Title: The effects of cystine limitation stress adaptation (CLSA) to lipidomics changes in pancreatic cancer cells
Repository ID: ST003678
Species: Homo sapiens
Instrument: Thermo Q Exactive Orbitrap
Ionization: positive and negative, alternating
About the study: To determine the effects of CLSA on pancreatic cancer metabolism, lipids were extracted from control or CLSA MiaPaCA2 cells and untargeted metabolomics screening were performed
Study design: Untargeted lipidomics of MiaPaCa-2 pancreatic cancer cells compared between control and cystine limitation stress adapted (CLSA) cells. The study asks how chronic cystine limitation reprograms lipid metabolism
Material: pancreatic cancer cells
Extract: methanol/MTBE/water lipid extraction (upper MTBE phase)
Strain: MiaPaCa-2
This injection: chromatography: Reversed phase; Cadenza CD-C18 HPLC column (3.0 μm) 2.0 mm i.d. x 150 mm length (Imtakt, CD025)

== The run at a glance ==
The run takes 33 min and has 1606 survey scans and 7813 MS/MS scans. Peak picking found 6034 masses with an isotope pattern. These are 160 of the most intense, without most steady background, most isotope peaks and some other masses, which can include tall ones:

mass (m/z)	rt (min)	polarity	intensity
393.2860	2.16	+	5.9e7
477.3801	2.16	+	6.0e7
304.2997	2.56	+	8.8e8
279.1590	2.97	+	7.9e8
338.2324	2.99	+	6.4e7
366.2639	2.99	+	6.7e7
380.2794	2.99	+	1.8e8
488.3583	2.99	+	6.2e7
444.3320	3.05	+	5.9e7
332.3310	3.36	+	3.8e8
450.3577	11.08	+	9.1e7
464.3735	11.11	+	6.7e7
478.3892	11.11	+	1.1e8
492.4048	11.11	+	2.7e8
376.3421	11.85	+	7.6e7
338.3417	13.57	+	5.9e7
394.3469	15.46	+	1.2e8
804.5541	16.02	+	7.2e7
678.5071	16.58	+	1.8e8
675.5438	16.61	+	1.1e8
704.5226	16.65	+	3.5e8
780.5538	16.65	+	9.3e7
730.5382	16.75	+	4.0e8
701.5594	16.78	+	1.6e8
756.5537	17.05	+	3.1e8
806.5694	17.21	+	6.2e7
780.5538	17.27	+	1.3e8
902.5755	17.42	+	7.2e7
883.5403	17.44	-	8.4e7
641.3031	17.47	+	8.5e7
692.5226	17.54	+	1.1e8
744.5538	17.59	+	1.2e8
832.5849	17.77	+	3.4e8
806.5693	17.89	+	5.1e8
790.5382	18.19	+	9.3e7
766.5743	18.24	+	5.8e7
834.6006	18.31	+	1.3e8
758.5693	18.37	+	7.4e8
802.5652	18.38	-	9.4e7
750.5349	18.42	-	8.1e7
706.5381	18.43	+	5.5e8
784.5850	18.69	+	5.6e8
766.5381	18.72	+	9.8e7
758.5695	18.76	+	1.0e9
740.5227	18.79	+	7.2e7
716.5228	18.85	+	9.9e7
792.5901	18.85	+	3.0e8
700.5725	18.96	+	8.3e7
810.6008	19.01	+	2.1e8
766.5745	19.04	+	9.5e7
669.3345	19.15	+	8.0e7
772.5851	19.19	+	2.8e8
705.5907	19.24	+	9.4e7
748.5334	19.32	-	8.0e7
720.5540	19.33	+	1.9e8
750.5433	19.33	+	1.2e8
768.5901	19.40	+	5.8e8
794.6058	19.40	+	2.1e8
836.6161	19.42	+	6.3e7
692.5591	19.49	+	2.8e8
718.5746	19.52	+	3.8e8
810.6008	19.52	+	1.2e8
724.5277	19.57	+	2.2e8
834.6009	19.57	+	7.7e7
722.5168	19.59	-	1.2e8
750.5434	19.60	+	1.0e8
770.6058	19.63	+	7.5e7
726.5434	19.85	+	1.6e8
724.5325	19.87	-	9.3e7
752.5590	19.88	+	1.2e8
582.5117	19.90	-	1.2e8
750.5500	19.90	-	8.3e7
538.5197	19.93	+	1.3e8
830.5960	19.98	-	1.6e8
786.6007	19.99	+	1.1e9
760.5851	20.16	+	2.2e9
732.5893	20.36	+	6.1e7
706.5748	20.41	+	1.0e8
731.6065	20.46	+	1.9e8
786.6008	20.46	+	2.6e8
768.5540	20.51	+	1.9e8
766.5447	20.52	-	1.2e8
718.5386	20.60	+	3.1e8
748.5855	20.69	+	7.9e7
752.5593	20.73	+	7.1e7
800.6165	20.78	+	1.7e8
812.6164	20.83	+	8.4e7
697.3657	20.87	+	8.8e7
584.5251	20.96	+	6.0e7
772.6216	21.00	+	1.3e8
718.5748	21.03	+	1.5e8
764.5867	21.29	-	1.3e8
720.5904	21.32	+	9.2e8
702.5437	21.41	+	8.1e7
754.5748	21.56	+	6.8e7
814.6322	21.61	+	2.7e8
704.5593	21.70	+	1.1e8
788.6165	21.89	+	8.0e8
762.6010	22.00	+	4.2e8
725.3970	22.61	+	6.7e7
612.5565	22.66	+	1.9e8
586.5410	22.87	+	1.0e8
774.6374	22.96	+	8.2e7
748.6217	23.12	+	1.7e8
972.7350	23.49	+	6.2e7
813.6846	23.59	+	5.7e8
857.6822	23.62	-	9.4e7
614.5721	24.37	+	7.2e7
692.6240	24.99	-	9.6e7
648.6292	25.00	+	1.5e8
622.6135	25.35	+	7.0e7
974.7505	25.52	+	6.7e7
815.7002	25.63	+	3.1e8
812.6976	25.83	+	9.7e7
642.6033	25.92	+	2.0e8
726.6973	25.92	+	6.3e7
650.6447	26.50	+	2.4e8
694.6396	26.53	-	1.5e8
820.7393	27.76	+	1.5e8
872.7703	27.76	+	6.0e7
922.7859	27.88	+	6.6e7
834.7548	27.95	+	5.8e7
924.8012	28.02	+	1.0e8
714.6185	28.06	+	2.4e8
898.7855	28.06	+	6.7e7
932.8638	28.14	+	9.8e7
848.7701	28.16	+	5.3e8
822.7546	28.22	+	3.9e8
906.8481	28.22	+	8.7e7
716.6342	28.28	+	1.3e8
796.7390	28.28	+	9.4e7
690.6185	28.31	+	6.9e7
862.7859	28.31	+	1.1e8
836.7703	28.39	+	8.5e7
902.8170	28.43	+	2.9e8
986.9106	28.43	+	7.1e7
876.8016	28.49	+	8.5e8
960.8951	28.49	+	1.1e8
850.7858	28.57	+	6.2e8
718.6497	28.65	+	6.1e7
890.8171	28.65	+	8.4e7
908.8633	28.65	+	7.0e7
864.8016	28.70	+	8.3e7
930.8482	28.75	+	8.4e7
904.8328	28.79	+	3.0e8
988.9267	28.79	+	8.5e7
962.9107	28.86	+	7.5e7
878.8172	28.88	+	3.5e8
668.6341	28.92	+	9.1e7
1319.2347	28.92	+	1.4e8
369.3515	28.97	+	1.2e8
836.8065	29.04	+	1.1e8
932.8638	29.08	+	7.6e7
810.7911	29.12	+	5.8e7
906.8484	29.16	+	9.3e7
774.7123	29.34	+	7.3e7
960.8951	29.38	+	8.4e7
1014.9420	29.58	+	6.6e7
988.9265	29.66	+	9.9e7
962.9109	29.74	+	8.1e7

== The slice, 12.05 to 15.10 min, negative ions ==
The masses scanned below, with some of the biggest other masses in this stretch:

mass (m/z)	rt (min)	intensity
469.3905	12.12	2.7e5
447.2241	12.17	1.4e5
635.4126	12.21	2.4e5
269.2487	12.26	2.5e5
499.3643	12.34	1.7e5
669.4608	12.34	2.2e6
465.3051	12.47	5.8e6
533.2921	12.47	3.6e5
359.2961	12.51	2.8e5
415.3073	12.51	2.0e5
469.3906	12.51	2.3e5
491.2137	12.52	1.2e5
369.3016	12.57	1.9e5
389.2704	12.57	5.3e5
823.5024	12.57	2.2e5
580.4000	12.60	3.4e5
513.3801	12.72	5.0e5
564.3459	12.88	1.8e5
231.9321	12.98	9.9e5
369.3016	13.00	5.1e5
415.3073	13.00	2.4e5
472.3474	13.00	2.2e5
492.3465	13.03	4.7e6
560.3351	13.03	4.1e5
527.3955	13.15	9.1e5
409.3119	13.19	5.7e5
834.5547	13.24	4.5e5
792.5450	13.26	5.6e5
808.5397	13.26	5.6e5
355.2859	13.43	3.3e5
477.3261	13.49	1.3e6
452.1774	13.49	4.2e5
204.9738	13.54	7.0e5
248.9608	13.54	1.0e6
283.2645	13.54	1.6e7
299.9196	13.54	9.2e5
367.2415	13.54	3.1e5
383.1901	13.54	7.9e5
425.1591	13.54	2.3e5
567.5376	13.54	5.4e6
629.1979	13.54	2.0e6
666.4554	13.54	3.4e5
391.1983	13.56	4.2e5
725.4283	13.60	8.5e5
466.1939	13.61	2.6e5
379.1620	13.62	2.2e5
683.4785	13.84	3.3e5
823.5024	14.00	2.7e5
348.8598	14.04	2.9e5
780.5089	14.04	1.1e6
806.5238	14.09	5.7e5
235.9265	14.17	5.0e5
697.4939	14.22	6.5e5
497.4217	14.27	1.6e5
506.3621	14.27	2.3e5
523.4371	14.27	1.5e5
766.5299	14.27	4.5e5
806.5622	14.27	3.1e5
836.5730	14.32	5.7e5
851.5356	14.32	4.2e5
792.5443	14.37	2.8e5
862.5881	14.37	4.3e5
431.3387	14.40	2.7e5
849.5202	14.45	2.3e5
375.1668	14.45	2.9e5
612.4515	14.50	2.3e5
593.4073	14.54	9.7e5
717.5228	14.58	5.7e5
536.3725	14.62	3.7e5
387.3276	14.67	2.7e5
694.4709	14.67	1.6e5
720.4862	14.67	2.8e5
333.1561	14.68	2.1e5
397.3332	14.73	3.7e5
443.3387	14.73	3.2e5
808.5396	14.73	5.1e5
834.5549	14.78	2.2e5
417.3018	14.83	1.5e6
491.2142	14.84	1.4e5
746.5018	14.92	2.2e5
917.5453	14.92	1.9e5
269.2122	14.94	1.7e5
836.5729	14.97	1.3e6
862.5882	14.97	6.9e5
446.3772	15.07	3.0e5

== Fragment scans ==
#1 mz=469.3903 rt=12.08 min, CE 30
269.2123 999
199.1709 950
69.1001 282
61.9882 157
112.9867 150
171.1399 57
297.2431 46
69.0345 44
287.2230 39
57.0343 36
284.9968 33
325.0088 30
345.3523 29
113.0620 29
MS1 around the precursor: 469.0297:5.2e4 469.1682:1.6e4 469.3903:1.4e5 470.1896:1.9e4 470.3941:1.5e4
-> Ion formula probably C28H53O5-. (p = 0.65).
Peaks:
  297.2431 = C18H33O3-
  269.2123 = C16H29O3-
  199.1709 = C12H23O2-
  171.1399 = C10H19O2-
  69.0345 = C4H5O-

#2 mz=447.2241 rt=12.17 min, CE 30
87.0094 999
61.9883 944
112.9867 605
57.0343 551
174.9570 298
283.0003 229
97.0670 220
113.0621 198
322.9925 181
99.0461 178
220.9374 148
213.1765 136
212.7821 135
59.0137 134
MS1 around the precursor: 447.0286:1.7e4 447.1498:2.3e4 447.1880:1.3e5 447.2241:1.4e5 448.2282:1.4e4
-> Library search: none. No confident formula. Small ions: 87.0094 C3H3O3-, 59.0137 C2H3O2-, 57.0343 C3H5O-. The spectrum may be mixed.

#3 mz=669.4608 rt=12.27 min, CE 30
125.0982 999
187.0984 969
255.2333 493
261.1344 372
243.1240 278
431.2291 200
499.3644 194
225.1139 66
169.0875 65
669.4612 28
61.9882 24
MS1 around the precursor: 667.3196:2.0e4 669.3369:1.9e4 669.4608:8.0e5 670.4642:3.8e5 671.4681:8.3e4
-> Ion formula probably C37H65O10-.
Peaks:
  669.4612 = C37H65O10- (precursor)
  499.3644 = C28H51O7-
  431.2291 = C21H35O9-
  261.1344 = C12H21O6-
  255.2333 = C16H31O2-
  243.1240 = C12H19O5-
  225.1139 = C12H17O4-
  187.0984 = C9H15O4-
  169.0875 = C9H13O3-
  125.0982 = C8H13O-

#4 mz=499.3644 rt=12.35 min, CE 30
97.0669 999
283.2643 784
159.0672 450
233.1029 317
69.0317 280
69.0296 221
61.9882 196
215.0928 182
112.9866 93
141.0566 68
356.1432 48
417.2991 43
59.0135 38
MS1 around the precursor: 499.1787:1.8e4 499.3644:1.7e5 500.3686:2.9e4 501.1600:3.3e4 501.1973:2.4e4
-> Comes out with scan 3, whose fragments include this mass, so it may be a piece formed before the scan. Going by this scan only: Ion formula probably C28H51O7-. (p = 0.55).
Peaks:
  283.2643 = C18H35O2-
  233.1029 = C10H17O6-
  215.0928 = C10H15O5-
  159.0672 = C7H11O4-
  141.0566 = C7H9O3-
  97.0669 = C6H9O-

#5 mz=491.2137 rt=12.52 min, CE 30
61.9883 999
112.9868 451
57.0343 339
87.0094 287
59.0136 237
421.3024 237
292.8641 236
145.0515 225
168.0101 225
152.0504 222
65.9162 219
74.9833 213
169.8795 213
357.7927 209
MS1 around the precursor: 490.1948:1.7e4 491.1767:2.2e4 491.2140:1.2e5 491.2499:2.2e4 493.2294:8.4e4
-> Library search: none. No confident formula. Small ions: 87.0094 C3H3O3-, 59.0136 C2H3O2-, 57.0343 C3H5O-.

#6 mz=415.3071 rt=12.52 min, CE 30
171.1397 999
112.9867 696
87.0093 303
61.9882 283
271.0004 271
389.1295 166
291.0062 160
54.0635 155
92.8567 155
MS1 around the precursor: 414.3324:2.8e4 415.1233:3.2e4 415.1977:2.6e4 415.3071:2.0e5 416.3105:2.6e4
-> Ion formula probably C23H43O6-.

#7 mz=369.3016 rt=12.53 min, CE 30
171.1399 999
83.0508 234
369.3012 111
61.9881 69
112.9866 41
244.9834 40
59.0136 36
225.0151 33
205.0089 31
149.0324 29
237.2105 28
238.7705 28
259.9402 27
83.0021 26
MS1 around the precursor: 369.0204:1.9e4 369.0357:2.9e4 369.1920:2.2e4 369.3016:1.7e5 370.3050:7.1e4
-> The ion is C22H41O4-. (p = 0.94).
Peaks:
  369.3012 = C22H41O4- (precursor)
  171.1399 = C10H19O2-
  83.0508 = C5H7O-

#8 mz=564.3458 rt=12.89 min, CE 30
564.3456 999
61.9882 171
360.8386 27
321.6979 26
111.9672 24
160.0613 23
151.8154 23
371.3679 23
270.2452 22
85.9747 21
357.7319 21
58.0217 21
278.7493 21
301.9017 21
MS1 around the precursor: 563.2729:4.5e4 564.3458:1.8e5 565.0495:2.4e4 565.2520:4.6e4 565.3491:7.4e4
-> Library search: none. Candidate ion formulas, none certain: C31H51NO6P-, score 0.54. Under C31H51NO6P-: fragments: 371.3679 C27H47-, 270.2452 C16H32NO2-.

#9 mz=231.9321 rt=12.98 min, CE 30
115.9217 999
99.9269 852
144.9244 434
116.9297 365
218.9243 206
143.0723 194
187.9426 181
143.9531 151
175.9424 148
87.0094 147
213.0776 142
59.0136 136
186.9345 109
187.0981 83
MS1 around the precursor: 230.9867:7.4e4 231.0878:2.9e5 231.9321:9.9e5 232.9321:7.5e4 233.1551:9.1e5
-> Likely inorganic or metal-containing ion. (p = 0.80)

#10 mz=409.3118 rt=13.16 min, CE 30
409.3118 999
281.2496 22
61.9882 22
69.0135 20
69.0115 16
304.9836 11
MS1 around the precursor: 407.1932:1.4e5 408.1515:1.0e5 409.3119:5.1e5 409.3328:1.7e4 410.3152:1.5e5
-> Ion formula probably C28H41O2-.

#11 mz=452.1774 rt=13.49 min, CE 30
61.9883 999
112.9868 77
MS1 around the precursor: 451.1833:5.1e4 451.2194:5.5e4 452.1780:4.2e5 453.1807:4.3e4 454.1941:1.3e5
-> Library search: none. Candidate ion formulas, none certain: C18H30NO12-, score 0.86.

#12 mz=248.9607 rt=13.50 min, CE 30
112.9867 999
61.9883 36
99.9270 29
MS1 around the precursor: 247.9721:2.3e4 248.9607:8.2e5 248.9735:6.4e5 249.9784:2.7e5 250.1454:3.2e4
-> Likely inorganic or metal-containing ion. (p = 0.65)

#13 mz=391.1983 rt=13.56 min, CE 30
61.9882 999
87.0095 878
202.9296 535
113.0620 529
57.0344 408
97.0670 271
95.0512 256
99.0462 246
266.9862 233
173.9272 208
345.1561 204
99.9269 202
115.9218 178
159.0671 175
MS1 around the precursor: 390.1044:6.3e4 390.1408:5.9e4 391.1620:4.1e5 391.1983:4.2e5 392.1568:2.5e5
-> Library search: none. No confident formula. Small ions: 87.0095 C3H3O3-, 57.0344 C3H5O-. The spectrum may be mixed.

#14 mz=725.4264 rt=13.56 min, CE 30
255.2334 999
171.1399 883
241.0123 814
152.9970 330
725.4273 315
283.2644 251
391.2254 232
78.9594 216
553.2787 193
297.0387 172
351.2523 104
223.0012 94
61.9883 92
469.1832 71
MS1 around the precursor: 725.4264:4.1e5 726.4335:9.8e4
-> [M-H]- of PI 10:0_16:0, C35H67O13P (rule-based lipid annotation). Branching and the place of the chain on the backbone are not determined.
Peaks:
  725.4273 = C35H66O13P- (precursor)
  553.2787 = C25H46O11P-
  469.1832 = C19H34O11P-
  391.2254 = C19H36O6P-
  297.0387 = C9H14O9P-
  283.2644 = C18H35O2-
  255.2334 = C16H31O2-
  241.0123 = C6H10O8P-
  223.0012 = C6H8O7P-
  171.1399 = C10H19O2-
  152.9970 = C3H6O5P-
  78.9594 = O3P-

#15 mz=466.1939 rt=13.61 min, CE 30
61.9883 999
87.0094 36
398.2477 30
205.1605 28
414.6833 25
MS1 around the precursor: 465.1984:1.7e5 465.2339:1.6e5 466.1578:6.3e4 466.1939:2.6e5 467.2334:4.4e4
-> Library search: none. Candidate ion formulas, none certain: C19H32NO12-, score 0.87.

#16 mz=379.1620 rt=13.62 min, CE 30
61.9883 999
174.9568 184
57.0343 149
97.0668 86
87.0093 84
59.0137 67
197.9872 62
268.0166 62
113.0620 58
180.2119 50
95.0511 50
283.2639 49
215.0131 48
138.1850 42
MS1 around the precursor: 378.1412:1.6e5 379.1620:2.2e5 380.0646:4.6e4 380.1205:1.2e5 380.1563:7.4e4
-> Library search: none. No confident formula. Small ions: 87.0093 C3H3O3-, 59.0137 C2H3O2-, 57.0343 C3H5O-.

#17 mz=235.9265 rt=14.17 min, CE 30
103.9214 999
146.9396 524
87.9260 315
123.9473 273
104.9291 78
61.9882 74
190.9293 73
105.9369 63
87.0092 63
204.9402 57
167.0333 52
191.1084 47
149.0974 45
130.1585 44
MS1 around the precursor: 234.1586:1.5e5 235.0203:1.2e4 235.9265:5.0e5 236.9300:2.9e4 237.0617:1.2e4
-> Likely inorganic or metal-containing ion. (p = 0.80)

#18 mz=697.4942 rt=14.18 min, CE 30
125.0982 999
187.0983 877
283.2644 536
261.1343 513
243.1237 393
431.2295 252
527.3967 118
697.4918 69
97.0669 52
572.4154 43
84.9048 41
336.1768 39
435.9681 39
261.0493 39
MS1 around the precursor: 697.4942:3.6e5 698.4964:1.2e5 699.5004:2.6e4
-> Ion formula probably C39H69O10-.
Peaks:
  697.4918 = C39H69O10- (precursor)
  527.3967 = C30H55O7-
  431.2295 = C21H35O9-
  283.2644 = C18H35O2-
  261.1343 = C12H21O6-
  243.1237 = C12H19O5-
  187.0983 = C9H15O4-
  125.0982 = C8H13O-
  97.0669 = C6H9O-

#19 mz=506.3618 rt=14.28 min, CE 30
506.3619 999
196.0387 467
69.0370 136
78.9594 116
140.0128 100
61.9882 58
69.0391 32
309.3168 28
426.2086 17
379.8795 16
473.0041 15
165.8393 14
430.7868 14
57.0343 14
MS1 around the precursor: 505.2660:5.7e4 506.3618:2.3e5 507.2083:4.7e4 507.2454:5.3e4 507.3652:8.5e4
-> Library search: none. Candidate ion formulas, none certain: C26H53NO6P-, score 0.93. Under C26H53NO6P-: fragment formulas: 309.3168 C21H41O-, 196.0387 C5H11NO5P-, 140.0128 C2H7NO4P-, 78.9594 O3P-.

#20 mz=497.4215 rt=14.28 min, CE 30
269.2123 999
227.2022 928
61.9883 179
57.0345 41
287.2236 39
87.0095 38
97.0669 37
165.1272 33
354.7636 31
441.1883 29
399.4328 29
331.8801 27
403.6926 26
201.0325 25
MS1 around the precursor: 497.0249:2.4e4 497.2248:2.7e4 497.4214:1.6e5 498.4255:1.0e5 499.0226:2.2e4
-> Ion formula probably C30H57O5-. (p = 0.79).
Peaks:
  269.2123 = C16H29O3-
  227.2022 = C14H27O2-
  57.0345 = C3H5O-

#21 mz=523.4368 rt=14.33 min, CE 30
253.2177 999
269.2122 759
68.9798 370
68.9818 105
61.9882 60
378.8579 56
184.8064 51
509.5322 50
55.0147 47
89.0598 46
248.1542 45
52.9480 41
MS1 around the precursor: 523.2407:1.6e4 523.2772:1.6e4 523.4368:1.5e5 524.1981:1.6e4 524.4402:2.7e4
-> Ion formula probably C32H59O5-. (p = 0.70).
Peaks:
  269.2122 = C16H29O3-
  253.2177 = C16H29O2-

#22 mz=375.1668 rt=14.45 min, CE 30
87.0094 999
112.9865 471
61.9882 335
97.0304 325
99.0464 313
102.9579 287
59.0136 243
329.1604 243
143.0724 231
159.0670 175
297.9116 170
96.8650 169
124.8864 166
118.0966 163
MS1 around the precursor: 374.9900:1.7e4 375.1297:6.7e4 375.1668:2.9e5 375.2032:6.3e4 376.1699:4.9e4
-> Ion formula probably C17H27O9-. This scan alone may not settle the call. (p = 0.73).
Peaks:
  329.1604 = C16H25O7- loss of CH2O2
  159.0670 = C7H11O4-
  143.0724 = C7H11O3-
  97.0304 = C5H5O2-
  87.0094 = C3H3O3-
  59.0136 = C2H3O2-

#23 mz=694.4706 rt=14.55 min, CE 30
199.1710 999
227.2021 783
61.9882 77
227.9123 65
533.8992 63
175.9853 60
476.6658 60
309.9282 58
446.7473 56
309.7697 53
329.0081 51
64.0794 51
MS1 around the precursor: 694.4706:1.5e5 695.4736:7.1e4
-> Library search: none. Candidate ion formulas, none certain: C42H64NO7-, score 0.38.

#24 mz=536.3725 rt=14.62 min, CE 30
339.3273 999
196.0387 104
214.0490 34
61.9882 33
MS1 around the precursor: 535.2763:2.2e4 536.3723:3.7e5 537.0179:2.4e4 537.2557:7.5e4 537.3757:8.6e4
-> Fragments are those of a lysophosphatidylethanolamine. Mass fits LPE 22:0, C27H56NO7P, as [M-H]-.
Peaks:
  339.3273 = C22H43O2-
  196.0387 = C5H11NO5P-

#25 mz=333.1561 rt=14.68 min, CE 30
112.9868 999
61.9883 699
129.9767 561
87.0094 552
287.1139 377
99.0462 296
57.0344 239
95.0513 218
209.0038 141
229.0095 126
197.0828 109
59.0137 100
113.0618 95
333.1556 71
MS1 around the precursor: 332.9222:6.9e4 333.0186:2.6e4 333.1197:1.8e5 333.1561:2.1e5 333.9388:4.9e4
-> Ion formula probably C15H25O8-. The call may need more than this one scan. The spectrum may be mixed.

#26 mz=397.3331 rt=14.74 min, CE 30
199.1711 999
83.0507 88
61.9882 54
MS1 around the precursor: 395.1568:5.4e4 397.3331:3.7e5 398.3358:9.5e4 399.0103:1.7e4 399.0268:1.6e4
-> Ion C24H45O4-, likely [M-H]- of C24H46O4; structure open. (p = 0.96).
Possible structures for C24H46O4 [M-H]- (probability):
  0.46 Dilauroyl peroxide, CCCCCCCCCCCC(=O)OOC(=O)CCCCCCCCCCC
  0.15 7-dodecanoyloxydodecanoic acid, CCCCCCCCCCCC(=O)OC(CCCCC)CCCCCC(=O)O
  0.14 3-dodecanoyloxydodecanoic acid, CCCCCCCCCCCC(=O)OC(CCCCCCCCC)CC(=O)O
  0.07 2-dodecanoyloxydodecanoic acid, CCCCCCCCCCCC(=O)OC(CCCCCCCCCC)C(=O)O
  0.18 not listed
Peaks:
  199.1711 = C12H23O2-
  83.0507 = C5H7O-

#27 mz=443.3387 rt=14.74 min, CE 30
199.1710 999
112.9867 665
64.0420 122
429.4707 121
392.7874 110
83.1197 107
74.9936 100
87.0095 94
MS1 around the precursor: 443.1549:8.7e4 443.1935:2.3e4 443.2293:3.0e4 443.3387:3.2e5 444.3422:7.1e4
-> Elutes with scan 26, and together they fit one molecule, C24H46O4, as [M-H]- there and [M+HCOO]- here. That would make the ion C25H47O6-.

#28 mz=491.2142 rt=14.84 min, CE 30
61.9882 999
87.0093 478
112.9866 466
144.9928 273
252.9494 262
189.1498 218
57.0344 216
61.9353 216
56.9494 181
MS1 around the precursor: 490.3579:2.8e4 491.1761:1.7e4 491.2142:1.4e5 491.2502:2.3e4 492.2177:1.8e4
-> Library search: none. No confident formula. Small ions: 87.0093 C3H3O3-, 57.0344 C3H5O-.

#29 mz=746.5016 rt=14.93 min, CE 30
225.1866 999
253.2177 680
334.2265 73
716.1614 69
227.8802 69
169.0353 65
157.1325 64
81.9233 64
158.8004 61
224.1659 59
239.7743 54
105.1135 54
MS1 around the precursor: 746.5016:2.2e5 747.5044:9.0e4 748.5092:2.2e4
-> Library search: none. Candidate ion formulas, none certain: C46H68NO7-, score 0.61. The first would be C46H69NO7 as [M-H]-. Under C46H68NO7-: peaks explained: 253.2177 C16H29O2-, 225.1866 C14H25O2-, 224.1659 C13H22NO2-, 169.0353 C4H9O7-.

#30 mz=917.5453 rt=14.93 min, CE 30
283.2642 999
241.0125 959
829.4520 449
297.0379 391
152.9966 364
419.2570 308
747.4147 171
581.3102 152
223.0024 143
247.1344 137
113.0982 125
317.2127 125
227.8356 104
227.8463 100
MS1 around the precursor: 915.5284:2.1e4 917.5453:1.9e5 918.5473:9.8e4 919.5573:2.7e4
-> Probably PI 38:4;O2, C47H83O15P, as [M-H]-. (p = 0.88).
Peaks:
  829.4520 = C42H70O14P- loss of C5H12O
  581.3102 = C27H50O11P-
  419.2570 = C21H40O6P-
  317.2127 = C20H29O3-
  297.0379 = C9H14O9P-
  283.2642 = C18H35O2-
  247.1344 = C15H19O3-
  241.0125 = C6H10O8P-
  223.0024 = C6H8O7P-
  152.9966 = C3H6O5P-
  113.0982 = C7H13O-

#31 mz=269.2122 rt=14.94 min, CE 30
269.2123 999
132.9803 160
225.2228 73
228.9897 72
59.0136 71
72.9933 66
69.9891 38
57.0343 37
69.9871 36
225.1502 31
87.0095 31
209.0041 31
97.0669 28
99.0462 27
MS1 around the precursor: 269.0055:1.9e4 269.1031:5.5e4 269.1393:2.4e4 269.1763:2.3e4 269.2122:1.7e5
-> Ion formula probably C16H29O3-.

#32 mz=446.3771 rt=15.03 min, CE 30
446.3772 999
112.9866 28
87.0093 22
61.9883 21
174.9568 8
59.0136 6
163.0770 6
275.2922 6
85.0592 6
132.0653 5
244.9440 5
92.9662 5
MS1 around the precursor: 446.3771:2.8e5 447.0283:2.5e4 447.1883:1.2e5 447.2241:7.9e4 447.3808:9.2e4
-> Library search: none. No confident formula. Small ions: 87.0093 C3H3O3-, 59.0136 C2H3O2-.

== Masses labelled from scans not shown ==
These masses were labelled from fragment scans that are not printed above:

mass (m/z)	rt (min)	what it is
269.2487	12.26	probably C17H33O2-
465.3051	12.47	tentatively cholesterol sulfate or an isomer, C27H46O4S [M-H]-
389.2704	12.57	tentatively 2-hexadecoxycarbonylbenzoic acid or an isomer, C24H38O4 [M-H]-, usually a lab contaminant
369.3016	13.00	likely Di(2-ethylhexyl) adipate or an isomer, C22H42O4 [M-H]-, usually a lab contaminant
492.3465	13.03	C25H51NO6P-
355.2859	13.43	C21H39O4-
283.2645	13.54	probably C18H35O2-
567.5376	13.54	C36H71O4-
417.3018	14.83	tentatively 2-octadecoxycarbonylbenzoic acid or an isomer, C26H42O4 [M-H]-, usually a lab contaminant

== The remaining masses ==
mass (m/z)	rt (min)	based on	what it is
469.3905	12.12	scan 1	tentatively C28H53O5-
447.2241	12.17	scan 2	unassigned
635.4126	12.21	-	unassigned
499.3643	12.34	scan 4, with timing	C28H51O7-, probably an in-source fragment of the molecule that gives 669.4608 (tentatively C37H65O10-)
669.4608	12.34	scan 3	tentatively C37H65O10-
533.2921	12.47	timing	probably [M-H+HCOONa]- of the molecule that gives 465.3051 (tentatively cholesterol sulfate or an isomer)
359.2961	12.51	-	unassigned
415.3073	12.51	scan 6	tentatively C23H43O6-
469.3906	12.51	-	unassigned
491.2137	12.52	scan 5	unassigned
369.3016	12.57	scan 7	C22H41O4-
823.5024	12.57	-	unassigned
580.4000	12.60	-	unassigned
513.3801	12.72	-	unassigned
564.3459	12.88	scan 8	unassigned
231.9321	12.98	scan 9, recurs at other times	probably an inorganic or metal-containing ion (perhaps background, or a peak's tail)
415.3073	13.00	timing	probably [M+HCOO]- of the molecule that gives 369.3016 (likely Di(2-ethylhexyl) adipate or an isomer), usually a lab contaminant
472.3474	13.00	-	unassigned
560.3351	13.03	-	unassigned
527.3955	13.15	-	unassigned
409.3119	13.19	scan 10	tentatively C28H41O2-
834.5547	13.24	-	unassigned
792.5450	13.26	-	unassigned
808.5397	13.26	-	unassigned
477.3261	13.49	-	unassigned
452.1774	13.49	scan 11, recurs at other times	unassigned (perhaps background, or a peak's tail)
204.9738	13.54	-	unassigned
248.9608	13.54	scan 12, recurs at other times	probably an inorganic or metal-containing ion (perhaps background, or a peak's tail)
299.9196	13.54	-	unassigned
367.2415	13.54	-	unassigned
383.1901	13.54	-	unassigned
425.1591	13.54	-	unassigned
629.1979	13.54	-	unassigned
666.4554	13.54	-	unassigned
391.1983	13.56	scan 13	unassigned
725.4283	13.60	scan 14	PI 10:0_16:0, C35H67O13P [M-H]-
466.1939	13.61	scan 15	unassigned
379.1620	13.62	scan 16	unassigned
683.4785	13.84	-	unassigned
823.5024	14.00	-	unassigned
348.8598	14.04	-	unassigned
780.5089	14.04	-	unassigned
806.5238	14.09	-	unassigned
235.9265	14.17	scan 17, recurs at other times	probably an inorganic or metal-containing ion (perhaps background, or a peak's tail)
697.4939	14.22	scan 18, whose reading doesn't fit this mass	unassigned
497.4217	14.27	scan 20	tentatively C30H57O5-
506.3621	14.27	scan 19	unassigned
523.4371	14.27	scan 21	tentatively C32H59O5-
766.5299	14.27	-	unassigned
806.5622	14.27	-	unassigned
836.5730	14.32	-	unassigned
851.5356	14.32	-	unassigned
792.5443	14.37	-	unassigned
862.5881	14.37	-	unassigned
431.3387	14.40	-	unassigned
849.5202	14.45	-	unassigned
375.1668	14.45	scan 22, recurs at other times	tentatively C17H27O9- (perhaps background, or a peak's tail)
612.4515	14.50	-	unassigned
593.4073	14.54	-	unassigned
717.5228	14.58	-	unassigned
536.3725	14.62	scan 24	LPE 22:0, C27H56NO7P [M-H]-
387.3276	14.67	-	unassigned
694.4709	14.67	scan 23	unassigned
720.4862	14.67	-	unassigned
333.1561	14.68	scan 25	tentatively C15H25O8- (the spectrum may be mixed)
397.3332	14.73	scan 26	probably C24H46O4 [M-H]-
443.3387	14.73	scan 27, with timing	probably [M+HCOO]- of the molecule that gives 397.3332 (C24H46O4)
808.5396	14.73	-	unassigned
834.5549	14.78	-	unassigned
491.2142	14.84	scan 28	unassigned
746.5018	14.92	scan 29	unassigned
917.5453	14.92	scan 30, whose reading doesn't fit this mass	unassigned
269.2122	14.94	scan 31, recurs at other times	tentatively C16H29O3- (perhaps background, or a peak's tail)
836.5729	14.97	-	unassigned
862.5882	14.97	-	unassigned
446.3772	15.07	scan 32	unassigned

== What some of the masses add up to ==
- At 12.47 min, 2 masses probably come from one molecule, tentatively cholesterol sulfate or an isomer (C27H46O4S): 465.3051 [M-H]- and 533.2921 [M-H+HCOONa]-.
- At 13.00 min, 2 masses probably come from one molecule, likely Di(2-ethylhexyl) adipate or an isomer (C22H42O4), usually a lab contaminant: 369.3016 [M-H]- and 415.3073 [M+HCOO]-.
- At 14.73 min, 2 masses probably come from one molecule, C24H46O4: 397.3332 [M-H]- and 443.3387 [M+HCOO]-.